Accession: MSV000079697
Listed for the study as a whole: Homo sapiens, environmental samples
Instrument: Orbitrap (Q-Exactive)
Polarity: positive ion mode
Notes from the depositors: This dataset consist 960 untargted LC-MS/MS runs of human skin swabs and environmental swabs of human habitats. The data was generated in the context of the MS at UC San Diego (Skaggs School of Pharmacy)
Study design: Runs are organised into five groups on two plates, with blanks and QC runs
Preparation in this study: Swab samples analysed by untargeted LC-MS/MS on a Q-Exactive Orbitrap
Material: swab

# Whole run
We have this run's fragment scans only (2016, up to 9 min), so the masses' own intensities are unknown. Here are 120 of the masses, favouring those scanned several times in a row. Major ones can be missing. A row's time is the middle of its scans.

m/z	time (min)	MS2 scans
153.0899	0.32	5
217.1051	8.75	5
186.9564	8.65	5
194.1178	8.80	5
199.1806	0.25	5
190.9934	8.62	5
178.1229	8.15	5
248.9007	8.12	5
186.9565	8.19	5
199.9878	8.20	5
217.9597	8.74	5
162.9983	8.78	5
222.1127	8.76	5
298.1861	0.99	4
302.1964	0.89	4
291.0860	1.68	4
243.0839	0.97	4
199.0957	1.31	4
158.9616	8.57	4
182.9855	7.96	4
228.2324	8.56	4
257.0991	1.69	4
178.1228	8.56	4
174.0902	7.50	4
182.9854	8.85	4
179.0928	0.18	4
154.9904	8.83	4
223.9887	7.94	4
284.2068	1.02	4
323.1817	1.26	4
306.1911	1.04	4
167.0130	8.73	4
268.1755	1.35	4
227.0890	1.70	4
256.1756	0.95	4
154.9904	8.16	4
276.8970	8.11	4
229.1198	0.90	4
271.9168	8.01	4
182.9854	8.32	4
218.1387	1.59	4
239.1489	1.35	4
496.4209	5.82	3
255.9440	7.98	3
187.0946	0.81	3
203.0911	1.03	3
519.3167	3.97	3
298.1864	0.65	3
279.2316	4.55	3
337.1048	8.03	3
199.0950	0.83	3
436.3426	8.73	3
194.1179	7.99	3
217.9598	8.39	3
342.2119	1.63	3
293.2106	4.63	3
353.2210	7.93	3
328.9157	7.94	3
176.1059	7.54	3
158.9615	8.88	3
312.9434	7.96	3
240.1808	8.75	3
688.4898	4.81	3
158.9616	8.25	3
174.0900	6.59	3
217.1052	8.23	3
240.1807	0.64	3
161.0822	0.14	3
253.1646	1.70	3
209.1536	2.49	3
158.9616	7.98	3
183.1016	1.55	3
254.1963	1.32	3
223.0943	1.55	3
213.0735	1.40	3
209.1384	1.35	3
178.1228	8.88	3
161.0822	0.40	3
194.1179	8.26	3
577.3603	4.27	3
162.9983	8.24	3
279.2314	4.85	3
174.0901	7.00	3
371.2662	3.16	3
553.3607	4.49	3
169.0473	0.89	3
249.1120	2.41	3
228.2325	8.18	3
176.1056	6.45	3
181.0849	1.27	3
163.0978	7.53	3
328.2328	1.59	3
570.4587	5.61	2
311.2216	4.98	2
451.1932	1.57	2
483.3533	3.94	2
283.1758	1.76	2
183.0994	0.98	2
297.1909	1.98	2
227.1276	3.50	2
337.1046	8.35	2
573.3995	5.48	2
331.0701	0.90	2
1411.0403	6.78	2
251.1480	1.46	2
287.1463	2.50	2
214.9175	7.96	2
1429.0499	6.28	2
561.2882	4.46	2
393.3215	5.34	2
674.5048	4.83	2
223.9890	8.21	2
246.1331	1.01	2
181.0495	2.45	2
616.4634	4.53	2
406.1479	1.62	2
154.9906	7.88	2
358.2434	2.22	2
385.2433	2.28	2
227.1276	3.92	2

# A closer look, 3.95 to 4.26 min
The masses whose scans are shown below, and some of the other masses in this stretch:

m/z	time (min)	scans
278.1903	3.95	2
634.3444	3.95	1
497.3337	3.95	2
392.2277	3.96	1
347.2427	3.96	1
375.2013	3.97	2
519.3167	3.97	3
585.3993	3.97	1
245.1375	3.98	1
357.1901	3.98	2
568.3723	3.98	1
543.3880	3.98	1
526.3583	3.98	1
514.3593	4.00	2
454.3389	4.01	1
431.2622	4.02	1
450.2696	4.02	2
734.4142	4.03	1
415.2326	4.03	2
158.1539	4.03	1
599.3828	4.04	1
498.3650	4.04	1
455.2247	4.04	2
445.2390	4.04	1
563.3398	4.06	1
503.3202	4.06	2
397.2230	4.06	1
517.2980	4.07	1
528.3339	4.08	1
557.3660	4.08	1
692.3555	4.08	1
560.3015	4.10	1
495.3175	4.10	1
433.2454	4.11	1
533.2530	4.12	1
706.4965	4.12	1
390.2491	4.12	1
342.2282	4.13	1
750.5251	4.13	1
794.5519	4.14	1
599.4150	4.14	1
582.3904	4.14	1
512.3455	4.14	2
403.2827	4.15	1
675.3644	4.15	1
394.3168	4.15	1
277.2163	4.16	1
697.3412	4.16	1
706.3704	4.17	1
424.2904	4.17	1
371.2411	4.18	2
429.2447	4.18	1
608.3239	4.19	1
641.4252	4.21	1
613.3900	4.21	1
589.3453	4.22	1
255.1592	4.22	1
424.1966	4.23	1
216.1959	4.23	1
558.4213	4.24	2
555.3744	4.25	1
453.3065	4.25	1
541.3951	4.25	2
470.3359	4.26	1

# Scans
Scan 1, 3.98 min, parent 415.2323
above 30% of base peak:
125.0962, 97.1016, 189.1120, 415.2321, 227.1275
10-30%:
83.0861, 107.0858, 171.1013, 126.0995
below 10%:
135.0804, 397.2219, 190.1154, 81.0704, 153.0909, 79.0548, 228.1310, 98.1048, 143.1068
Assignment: The ion is C21H35O8+. Confidence 0.94.
Peaks:
79.0548 C6H7+
81.0704 C6H9+
83.0861 C6H11+
97.1016 C7H13+
107.0858 C8H11+
125.0962 C8H13O+
135.0804 C9H11O+
143.1068 C8H15O2+
153.0909 C9H13O2+
171.1013 C9H15O3+
189.1120 C9H17O4+
227.1275 C12H19O4+
397.2219 C21H33O7+
415.2321 precursor

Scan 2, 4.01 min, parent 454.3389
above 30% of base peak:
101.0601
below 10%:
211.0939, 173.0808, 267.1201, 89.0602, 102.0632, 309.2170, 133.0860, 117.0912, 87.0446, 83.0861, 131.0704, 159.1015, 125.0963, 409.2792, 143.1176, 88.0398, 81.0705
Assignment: Fragments with one fitting formula: 101.0601 C5H9O2+, 89.0602 C4H9O2+.

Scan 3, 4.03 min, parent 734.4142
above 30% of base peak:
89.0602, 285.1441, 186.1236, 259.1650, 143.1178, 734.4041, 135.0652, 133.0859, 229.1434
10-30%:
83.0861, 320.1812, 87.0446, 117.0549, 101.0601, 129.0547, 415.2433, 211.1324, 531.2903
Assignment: Fragments with one fitting formula: 129.0547 C6H9O3+, 117.0549 C5H9O3+, 101.0601 C5H9O2+, 89.0602 C4H9O2+, 87.0446 C4H7O2+, 83.0861 C6H11+. Possible markers: 89.0602 (polyethylene glycol unit).

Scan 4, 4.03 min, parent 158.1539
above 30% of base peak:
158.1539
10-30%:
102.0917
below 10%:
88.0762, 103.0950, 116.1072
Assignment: Ion C9H20NO+, likely [M+H]+ of C9H19NO; structure open. Confidence 0.94.
Peaks:
88.0762 C4H10NO+
102.0917 C5H12NO+
116.1072 C6H14NO+
158.1539 precursor
Chance of each structure for C9H19NO [M+H]+:
Nonanamide, CCCCCCCCC(N)=O 0.21
N-butylpentanamide, CCCCNC(=O)CCCC 0.06
none of these 0.73

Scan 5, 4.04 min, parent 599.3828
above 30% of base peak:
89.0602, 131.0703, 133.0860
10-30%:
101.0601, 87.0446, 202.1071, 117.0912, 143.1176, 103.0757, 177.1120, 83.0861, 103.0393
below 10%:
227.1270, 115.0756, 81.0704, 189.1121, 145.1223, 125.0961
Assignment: Fragments with one fitting formula: 117.0912 C6H13O2+, 115.0756 C6H11O2+, 103.0757 C5H11O2+, 103.0393 C4H7O3+, 101.0601 C5H9O2+, 89.0602 C4H9O2+, 87.0446 C4H7O2+, 83.0861 C6H11+, 81.0704 C6H9+. Possible markers: 89.0602 (polyethylene glycol unit).

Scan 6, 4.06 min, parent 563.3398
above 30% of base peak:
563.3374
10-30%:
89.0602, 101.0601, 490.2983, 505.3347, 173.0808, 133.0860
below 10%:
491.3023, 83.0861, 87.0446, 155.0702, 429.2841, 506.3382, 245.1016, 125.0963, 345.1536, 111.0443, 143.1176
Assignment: Fragments with one fitting formula: 125.0963 C8H13O+, 111.0443 C6H7O2+, 101.0601 C5H9O2+, 89.0602 C4H9O2+, 87.0446 C4H7O2+, 83.0861 C6H11+. Possible markers: 89.0602 (polyethylene glycol unit).

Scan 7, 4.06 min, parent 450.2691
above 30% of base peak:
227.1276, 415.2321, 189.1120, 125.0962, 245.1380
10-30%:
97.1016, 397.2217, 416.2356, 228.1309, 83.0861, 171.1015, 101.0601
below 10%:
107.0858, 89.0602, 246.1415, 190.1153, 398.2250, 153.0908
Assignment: Ion formula probably C21H40NO9+.
Peaks:
83.0861 C6H11+
89.0602 C4H9O2+
97.1016 C7H13+
101.0601 C5H9O2+
107.0858 C8H11+
125.0962 C8H13O+
153.0908 C9H13O2+
171.1015 C9H15O3+
189.1120 C9H17O4+
227.1276 C12H19O4+
245.1380 C12H21O5+
397.2217 C21H33O7+
415.2321 C21H35O8+

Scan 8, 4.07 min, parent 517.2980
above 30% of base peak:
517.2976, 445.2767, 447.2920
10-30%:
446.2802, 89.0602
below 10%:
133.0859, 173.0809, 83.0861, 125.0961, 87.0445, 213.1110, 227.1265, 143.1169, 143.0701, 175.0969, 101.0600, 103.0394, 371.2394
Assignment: Ion formula probably C22H41N6O8+. This spectrum alone may not be enough to confirm it. Confidence 0.61.
Peaks:
83.0861 C6H11+
87.0445 C4H7O2+
89.0602 C4H9O2+
101.0600 C5H9O2+
103.0394 C4H7O3+
125.0961 C8H13O+
143.0701 C7H11O3+
173.0809 C8H13O4+
175.0969 C8H15O4+
227.1265 C8H15N6O2+
445.2767 C19H37N6O6+
447.2920 C19H39N6O6+
517.2976 precursor

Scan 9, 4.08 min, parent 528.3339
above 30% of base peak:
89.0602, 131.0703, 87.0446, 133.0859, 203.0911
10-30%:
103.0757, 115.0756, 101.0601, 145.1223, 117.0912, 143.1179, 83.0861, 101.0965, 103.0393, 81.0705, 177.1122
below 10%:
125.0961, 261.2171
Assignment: Fragments with one fitting formula: 117.0912 C6H13O2+, 115.0756 C6H11O2+, 103.0757 C5H11O2+, 103.0393 C4H7O3+, 101.0965 C6H13O+, 101.0601 C5H9O2+, 89.0602 C4H9O2+, 87.0446 C4H7O2+, 83.0861 C6H11+, 81.0705 C6H9+. Possible markers: 89.0602 (polyethylene glycol unit).

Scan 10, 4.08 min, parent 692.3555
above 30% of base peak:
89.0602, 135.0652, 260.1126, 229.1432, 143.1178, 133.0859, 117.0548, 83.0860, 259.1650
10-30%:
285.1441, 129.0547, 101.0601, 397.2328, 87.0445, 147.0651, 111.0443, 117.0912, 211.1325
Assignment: Fragments with one fitting formula: 117.0912 C6H13O2+, 117.0548 C5H9O3+, 111.0443 C6H7O2+, 101.0601 C5H9O2+, 89.0602 C4H9O2+, 87.0445 C4H7O2+, 83.0860 C6H11+. Possible markers: 89.0602 (polyethylene glycol unit).

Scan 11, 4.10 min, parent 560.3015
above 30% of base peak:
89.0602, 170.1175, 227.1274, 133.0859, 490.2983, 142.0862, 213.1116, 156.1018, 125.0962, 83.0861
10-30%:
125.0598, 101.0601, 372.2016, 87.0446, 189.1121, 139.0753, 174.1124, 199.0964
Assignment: Fragments with one fitting formula: 125.0962 C8H13O+, 125.0598 C7H9O2+, 101.0601 C5H9O2+, 89.0602 C4H9O2+, 87.0446 C4H7O2+, 83.0861 C6H11+. Possible markers: 89.0602 (polyethylene glycol unit).

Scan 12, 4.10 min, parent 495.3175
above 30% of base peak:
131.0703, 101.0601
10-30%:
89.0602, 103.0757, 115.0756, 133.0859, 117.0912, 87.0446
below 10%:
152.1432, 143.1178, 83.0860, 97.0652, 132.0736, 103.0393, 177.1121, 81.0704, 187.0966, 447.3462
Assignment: Fragments with one fitting formula: 152.1432 C10H18N+, 117.0912 C6H13O2+, 115.0756 C6H11O2+, 103.0757 C5H11O2+, 101.0601 C5H9O2+, 97.0652 C6H9O+, 89.0602 C4H9O2+, 87.0446 C4H7O2+, 83.0860 C6H11+. Possible markers: 89.0602 (polyethylene glycol unit). Ranked ion formulas (unconfirmed): C25H43N4O6+, score 0.18.

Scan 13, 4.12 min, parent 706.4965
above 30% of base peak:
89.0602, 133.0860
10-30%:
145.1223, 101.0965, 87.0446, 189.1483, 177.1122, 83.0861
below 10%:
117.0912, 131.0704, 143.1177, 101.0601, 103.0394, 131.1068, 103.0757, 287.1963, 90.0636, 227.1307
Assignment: Ion formula probably C33H72NO14+. A better scan would help confirm this. Confidence 0.54.
Peaks:
83.0861 C6H11+
87.0446 C4H7O2+
89.0602 C4H9O2+
101.0601 C5H9O2+
101.0965 C6H13O+
103.0394 C4H7O3+
103.0757 C5H11O2+
117.0912 C6H13O2+
131.1068 C7H15O2+
145.1223 C8H17O2+
189.1483 C10H21O3+

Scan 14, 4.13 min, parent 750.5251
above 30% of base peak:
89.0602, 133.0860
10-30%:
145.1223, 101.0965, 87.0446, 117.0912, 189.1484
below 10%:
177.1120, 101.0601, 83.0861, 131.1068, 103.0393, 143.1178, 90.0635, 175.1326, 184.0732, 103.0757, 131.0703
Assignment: Fragments with one fitting formula: 131.1068 C7H15O2+, 117.0912 C6H13O2+, 103.0393 C4H7O3+, 101.0965 C6H13O+, 101.0601 C5H9O2+, 89.0602 C4H9O2+, 87.0446 C4H7O2+, 83.0861 C6H11+. Possible markers: 89.0602 (polyethylene glycol unit). Ranked ion formulas (unconfirmed): C39H77NO10P+, score 0.25.

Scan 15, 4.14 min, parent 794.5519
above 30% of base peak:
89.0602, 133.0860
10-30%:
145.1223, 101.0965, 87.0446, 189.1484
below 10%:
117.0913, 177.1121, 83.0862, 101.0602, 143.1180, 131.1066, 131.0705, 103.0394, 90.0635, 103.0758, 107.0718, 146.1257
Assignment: Fragments with one fitting formula: 117.0913 C6H13O2+, 101.0965 C6H13O+, 101.0602 C5H9O2+, 89.0602 C4H9O2+, 87.0446 C4H7O2+, 83.0862 C6H11+. Possible markers: 89.0602 (polyethylene glycol unit).

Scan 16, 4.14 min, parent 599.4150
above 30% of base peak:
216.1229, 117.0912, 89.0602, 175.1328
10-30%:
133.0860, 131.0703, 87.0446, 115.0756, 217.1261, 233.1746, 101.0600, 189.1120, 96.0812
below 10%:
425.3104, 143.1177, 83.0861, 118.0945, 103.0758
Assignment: Fragments with one fitting formula: 117.0912 C6H13O2+, 115.0756 C6H11O2+, 103.0758 C5H11O2+, 101.0600 C5H9O2+, 96.0812 C6H10N+, 89.0602 C4H9O2+, 87.0446 C4H7O2+, 83.0861 C6H11+. Possible markers: 89.0602 (polyethylene glycol unit).

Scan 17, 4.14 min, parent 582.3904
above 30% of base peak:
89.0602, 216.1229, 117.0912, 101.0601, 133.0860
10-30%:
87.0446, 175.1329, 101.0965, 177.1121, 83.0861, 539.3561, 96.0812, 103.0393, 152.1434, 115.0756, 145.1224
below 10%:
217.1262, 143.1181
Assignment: Fragments with one fitting formula: 152.1434 C10H18N+, 143.1181 C7H15N2O+, 117.0912 C6H13O2+, 115.0756 C6H11O2+, 103.0393 C4H7O3+, 101.0965 C6H13O+, 101.0601 C5H9O2+, 96.0812 C6H10N+, 89.0602 C4H9O2+, 87.0446 C4H7O2+, 83.0861 C6H11+. Possible markers: 89.0602 (polyethylene glycol unit).

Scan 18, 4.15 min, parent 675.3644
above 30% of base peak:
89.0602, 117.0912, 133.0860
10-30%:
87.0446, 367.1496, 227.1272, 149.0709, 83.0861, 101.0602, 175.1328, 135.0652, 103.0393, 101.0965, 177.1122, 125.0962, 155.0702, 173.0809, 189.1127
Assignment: Fragments with one fitting formula: 125.0962 C8H13O+, 117.0912 C6H13O2+, 103.0393 C4H7O3+, 101.0965 C6H13O+, 101.0602 C5H9O2+, 89.0602 C4H9O2+, 87.0446 C4H7O2+, 83.0861 C6H11+. Possible markers: 89.0602 (polyethylene glycol unit).

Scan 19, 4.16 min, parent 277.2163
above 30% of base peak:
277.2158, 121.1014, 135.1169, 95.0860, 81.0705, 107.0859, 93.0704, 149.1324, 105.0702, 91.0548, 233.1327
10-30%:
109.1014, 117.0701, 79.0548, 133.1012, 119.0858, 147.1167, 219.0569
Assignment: The ion is C18H29O2+. Confidence 1.00.
Peaks:
79.0548 C6H7+
81.0705 C6H9+
91.0548 C7H7+
93.0704 C7H9+
95.0860 C7H11+
105.0702 C8H9+
107.0859 C8H11+
109.1014 C8H13+
117.0701 C9H9+
119.0858 C9H11+
121.1014 C9H13+
135.1169 C10H15+
147.1167 C11H15+
149.1324 C11H17+
277.2158 precursor

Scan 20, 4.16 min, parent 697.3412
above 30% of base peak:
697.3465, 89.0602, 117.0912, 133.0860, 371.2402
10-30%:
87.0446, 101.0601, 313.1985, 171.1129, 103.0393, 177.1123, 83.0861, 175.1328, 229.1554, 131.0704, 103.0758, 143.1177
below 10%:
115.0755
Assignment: Fragments with one fitting formula: 117.0912 C6H13O2+, 115.0755 C6H11O2+, 103.0758 C5H11O2+, 103.0393 C4H7O3+, 101.0601 C5H9O2+, 89.0602 C4H9O2+, 87.0446 C4H7O2+, 83.0861 C6H11+. Possible markers: 89.0602 (polyethylene glycol unit).

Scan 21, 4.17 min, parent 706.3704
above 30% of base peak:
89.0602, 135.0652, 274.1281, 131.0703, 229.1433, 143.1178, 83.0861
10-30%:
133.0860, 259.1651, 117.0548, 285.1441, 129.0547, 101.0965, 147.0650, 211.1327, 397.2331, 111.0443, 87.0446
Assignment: Fragments with one fitting formula: 129.0547 C6H9O3+, 117.0548 C5H9O3+, 111.0443 C6H7O2+, 101.0965 C6H13O+, 89.0602 C4H9O2+, 87.0446 C4H7O2+, 83.0861 C6H11+. Possible markers: 89.0602 (polyethylene glycol unit).

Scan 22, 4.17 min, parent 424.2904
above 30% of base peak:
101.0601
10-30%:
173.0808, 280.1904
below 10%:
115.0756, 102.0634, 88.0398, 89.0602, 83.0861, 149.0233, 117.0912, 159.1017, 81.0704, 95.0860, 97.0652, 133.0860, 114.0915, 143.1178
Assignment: Ion formula probably C20H42NO8+. Confidence 0.65.
Peaks:
83.0861 C6H11+
89.0602 C4H9O2+
101.0601 C5H9O2+
115.0756 C6H11O2+
173.0808 C8H13O4+

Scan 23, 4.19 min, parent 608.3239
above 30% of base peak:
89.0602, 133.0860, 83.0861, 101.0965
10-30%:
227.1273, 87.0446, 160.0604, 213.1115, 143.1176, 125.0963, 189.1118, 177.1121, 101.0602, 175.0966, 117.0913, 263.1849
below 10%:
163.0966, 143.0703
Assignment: Fragments with one fitting formula: 125.0963 C8H13O+, 117.0913 C6H13O2+, 101.0965 C6H13O+, 101.0602 C5H9O2+, 89.0602 C4H9O2+, 87.0446 C4H7O2+, 83.0861 C6H11+. Possible markers: 89.0602 (polyethylene glycol unit).

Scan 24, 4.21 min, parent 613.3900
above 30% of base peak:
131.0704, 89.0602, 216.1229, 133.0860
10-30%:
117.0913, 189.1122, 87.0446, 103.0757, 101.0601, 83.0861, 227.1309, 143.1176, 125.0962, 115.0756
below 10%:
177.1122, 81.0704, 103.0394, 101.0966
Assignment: Fragments with one fitting formula: 125.0962 C8H13O+, 117.0913 C6H13O2+, 115.0756 C6H11O2+, 103.0757 C5H11O2+, 103.0394 C4H7O3+, 101.0966 C6H13O+, 101.0601 C5H9O2+, 89.0602 C4H9O2+, 87.0446 C4H7O2+, 83.0861 C6H11+, 81.0704 C6H9+. Possible markers: 89.0602 (polyethylene glycol unit). Ranked ion formulas (unconfirmed): C28H57N2O12+, score 0.13.

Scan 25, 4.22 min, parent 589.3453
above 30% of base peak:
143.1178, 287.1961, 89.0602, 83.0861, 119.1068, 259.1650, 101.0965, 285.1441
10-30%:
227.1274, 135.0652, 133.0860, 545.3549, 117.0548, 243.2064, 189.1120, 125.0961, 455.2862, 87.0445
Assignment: Fragments with one fitting formula: 119.1068 C6H15O2+, 117.0548 C5H9O3+, 101.0965 C6H13O+, 89.0602 C4H9O2+, 87.0445 C4H7O2+, 83.0861 C6H11+. Possible markers: 89.0602 (polyethylene glycol unit).

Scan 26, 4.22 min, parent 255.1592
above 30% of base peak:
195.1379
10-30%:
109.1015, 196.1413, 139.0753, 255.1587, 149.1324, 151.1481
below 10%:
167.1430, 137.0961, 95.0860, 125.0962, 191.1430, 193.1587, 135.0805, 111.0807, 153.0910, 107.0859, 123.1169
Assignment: The ion is C14H23O4+. Confidence 0.99.
Peaks:
95.0860 C7H11+
109.1015 C8H13+
125.0962 C8H13O+
137.0961 C9H13O+
139.0753 C8H11O2+
149.1324 C11H17+
151.1481 C11H19+
167.1430 C11H19O+
191.1430 C13H19O+
193.1587 C13H21O+
195.1379 C12H19O2+
255.1587 precursor

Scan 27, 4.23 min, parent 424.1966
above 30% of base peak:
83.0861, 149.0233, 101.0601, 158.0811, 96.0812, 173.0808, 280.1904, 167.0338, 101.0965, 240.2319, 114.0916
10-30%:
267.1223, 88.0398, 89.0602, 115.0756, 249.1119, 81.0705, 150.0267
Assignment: Ion formula probably C21H30NO8+. This spectrum alone may not be enough to confirm it. Confidence 0.63.
Peaks:
81.0705 C6H9+
83.0861 C6H11+
89.0602 C4H9O2+
101.0601 C5H9O2+
101.0965 C6H13O+
115.0756 C6H11O2+
149.0233 C8H5O3+
158.0811 C7H12NO3+
167.0338 C8H7O4+
173.0808 C8H13O4+
249.1119 C14H17O4+
267.1223 C14H19O5+
280.1904 C16H26NO3+

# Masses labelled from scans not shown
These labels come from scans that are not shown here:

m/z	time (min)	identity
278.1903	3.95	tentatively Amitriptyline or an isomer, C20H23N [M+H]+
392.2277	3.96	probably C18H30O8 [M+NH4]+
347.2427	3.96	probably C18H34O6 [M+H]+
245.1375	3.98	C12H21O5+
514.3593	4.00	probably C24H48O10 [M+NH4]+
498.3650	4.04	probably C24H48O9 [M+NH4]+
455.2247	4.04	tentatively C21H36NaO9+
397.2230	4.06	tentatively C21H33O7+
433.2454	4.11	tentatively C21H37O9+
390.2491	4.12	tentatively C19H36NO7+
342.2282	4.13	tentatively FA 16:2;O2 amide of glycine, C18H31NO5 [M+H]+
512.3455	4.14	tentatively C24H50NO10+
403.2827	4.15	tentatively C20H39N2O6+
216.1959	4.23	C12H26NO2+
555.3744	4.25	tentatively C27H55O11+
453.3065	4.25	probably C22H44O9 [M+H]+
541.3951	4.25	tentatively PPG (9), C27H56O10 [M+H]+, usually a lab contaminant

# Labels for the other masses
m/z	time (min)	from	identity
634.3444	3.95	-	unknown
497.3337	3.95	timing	probably [M+H]+ of the molecule that gives 514.3593 (C24H48O10)
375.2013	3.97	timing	probably [M+H]+ of the molecule that gives 392.2277 (C18H30O8)
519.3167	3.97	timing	probably [M+Na]+ of the molecule that gives 514.3593 (C24H48O10)
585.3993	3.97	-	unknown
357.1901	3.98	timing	probably [M+H-H2O]+ of the molecule that gives 392.2277 (C18H30O8)
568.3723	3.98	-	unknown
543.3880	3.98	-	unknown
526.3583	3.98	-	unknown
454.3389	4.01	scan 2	unknown
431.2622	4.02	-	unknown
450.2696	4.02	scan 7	tentatively C21H40NO9+
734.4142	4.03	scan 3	unknown
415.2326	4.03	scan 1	C21H35O8+
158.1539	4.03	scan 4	probably C9H19NO [M+H]+
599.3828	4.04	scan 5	unknown
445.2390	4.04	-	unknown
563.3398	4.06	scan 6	unknown
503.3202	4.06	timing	probably [M+Na]+ of the molecule that gives 498.3650 (C24H48O9)
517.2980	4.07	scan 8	tentatively C22H41N6O8+
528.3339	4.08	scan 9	unknown
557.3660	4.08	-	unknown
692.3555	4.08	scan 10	unknown
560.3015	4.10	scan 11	unknown
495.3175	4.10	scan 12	unknown
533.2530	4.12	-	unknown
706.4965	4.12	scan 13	tentatively C33H72NO14+
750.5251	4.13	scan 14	unknown
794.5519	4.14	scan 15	unknown
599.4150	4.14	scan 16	unknown
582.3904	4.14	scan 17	unknown
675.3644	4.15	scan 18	unknown
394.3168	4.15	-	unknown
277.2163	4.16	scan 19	C18H29O2+
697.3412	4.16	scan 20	unknown
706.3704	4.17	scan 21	unknown
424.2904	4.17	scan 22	tentatively C20H42NO8+
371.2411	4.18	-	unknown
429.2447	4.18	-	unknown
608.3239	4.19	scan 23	unknown
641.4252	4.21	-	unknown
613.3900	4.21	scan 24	unknown
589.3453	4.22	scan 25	unknown
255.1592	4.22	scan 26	C14H23O4+
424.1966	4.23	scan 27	tentatively C21H30NO8+
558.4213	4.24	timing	probably [M+NH4]+ of the molecule that gives 541.3951 (tentatively PPG (9)), usually a lab contaminant
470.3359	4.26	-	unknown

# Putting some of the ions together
- At 3.96 min, 3 masses probably come from one molecule, C18H30O8: 392.2277 [M+NH4]+, 375.2013 [M+H]+ and 357.1901 [M+H-H2O]+.
- At 4.00 min, 3 masses probably come from one molecule, C24H48O10: 514.3593 [M+NH4]+, 497.3337 [M+H]+ and 519.3167 [M+Na]+.
- At 4.04 min, 2 masses probably come from one molecule, C24H48O9: 498.3650 [M+NH4]+ and 503.3202 [M+Na]+.
- At 4.25 min, 2 masses probably come from one molecule, tentatively PPG (9) (C27H56O10), usually a lab contaminant: 541.3951 [M+H]+ and 558.4213 [M+NH4]+.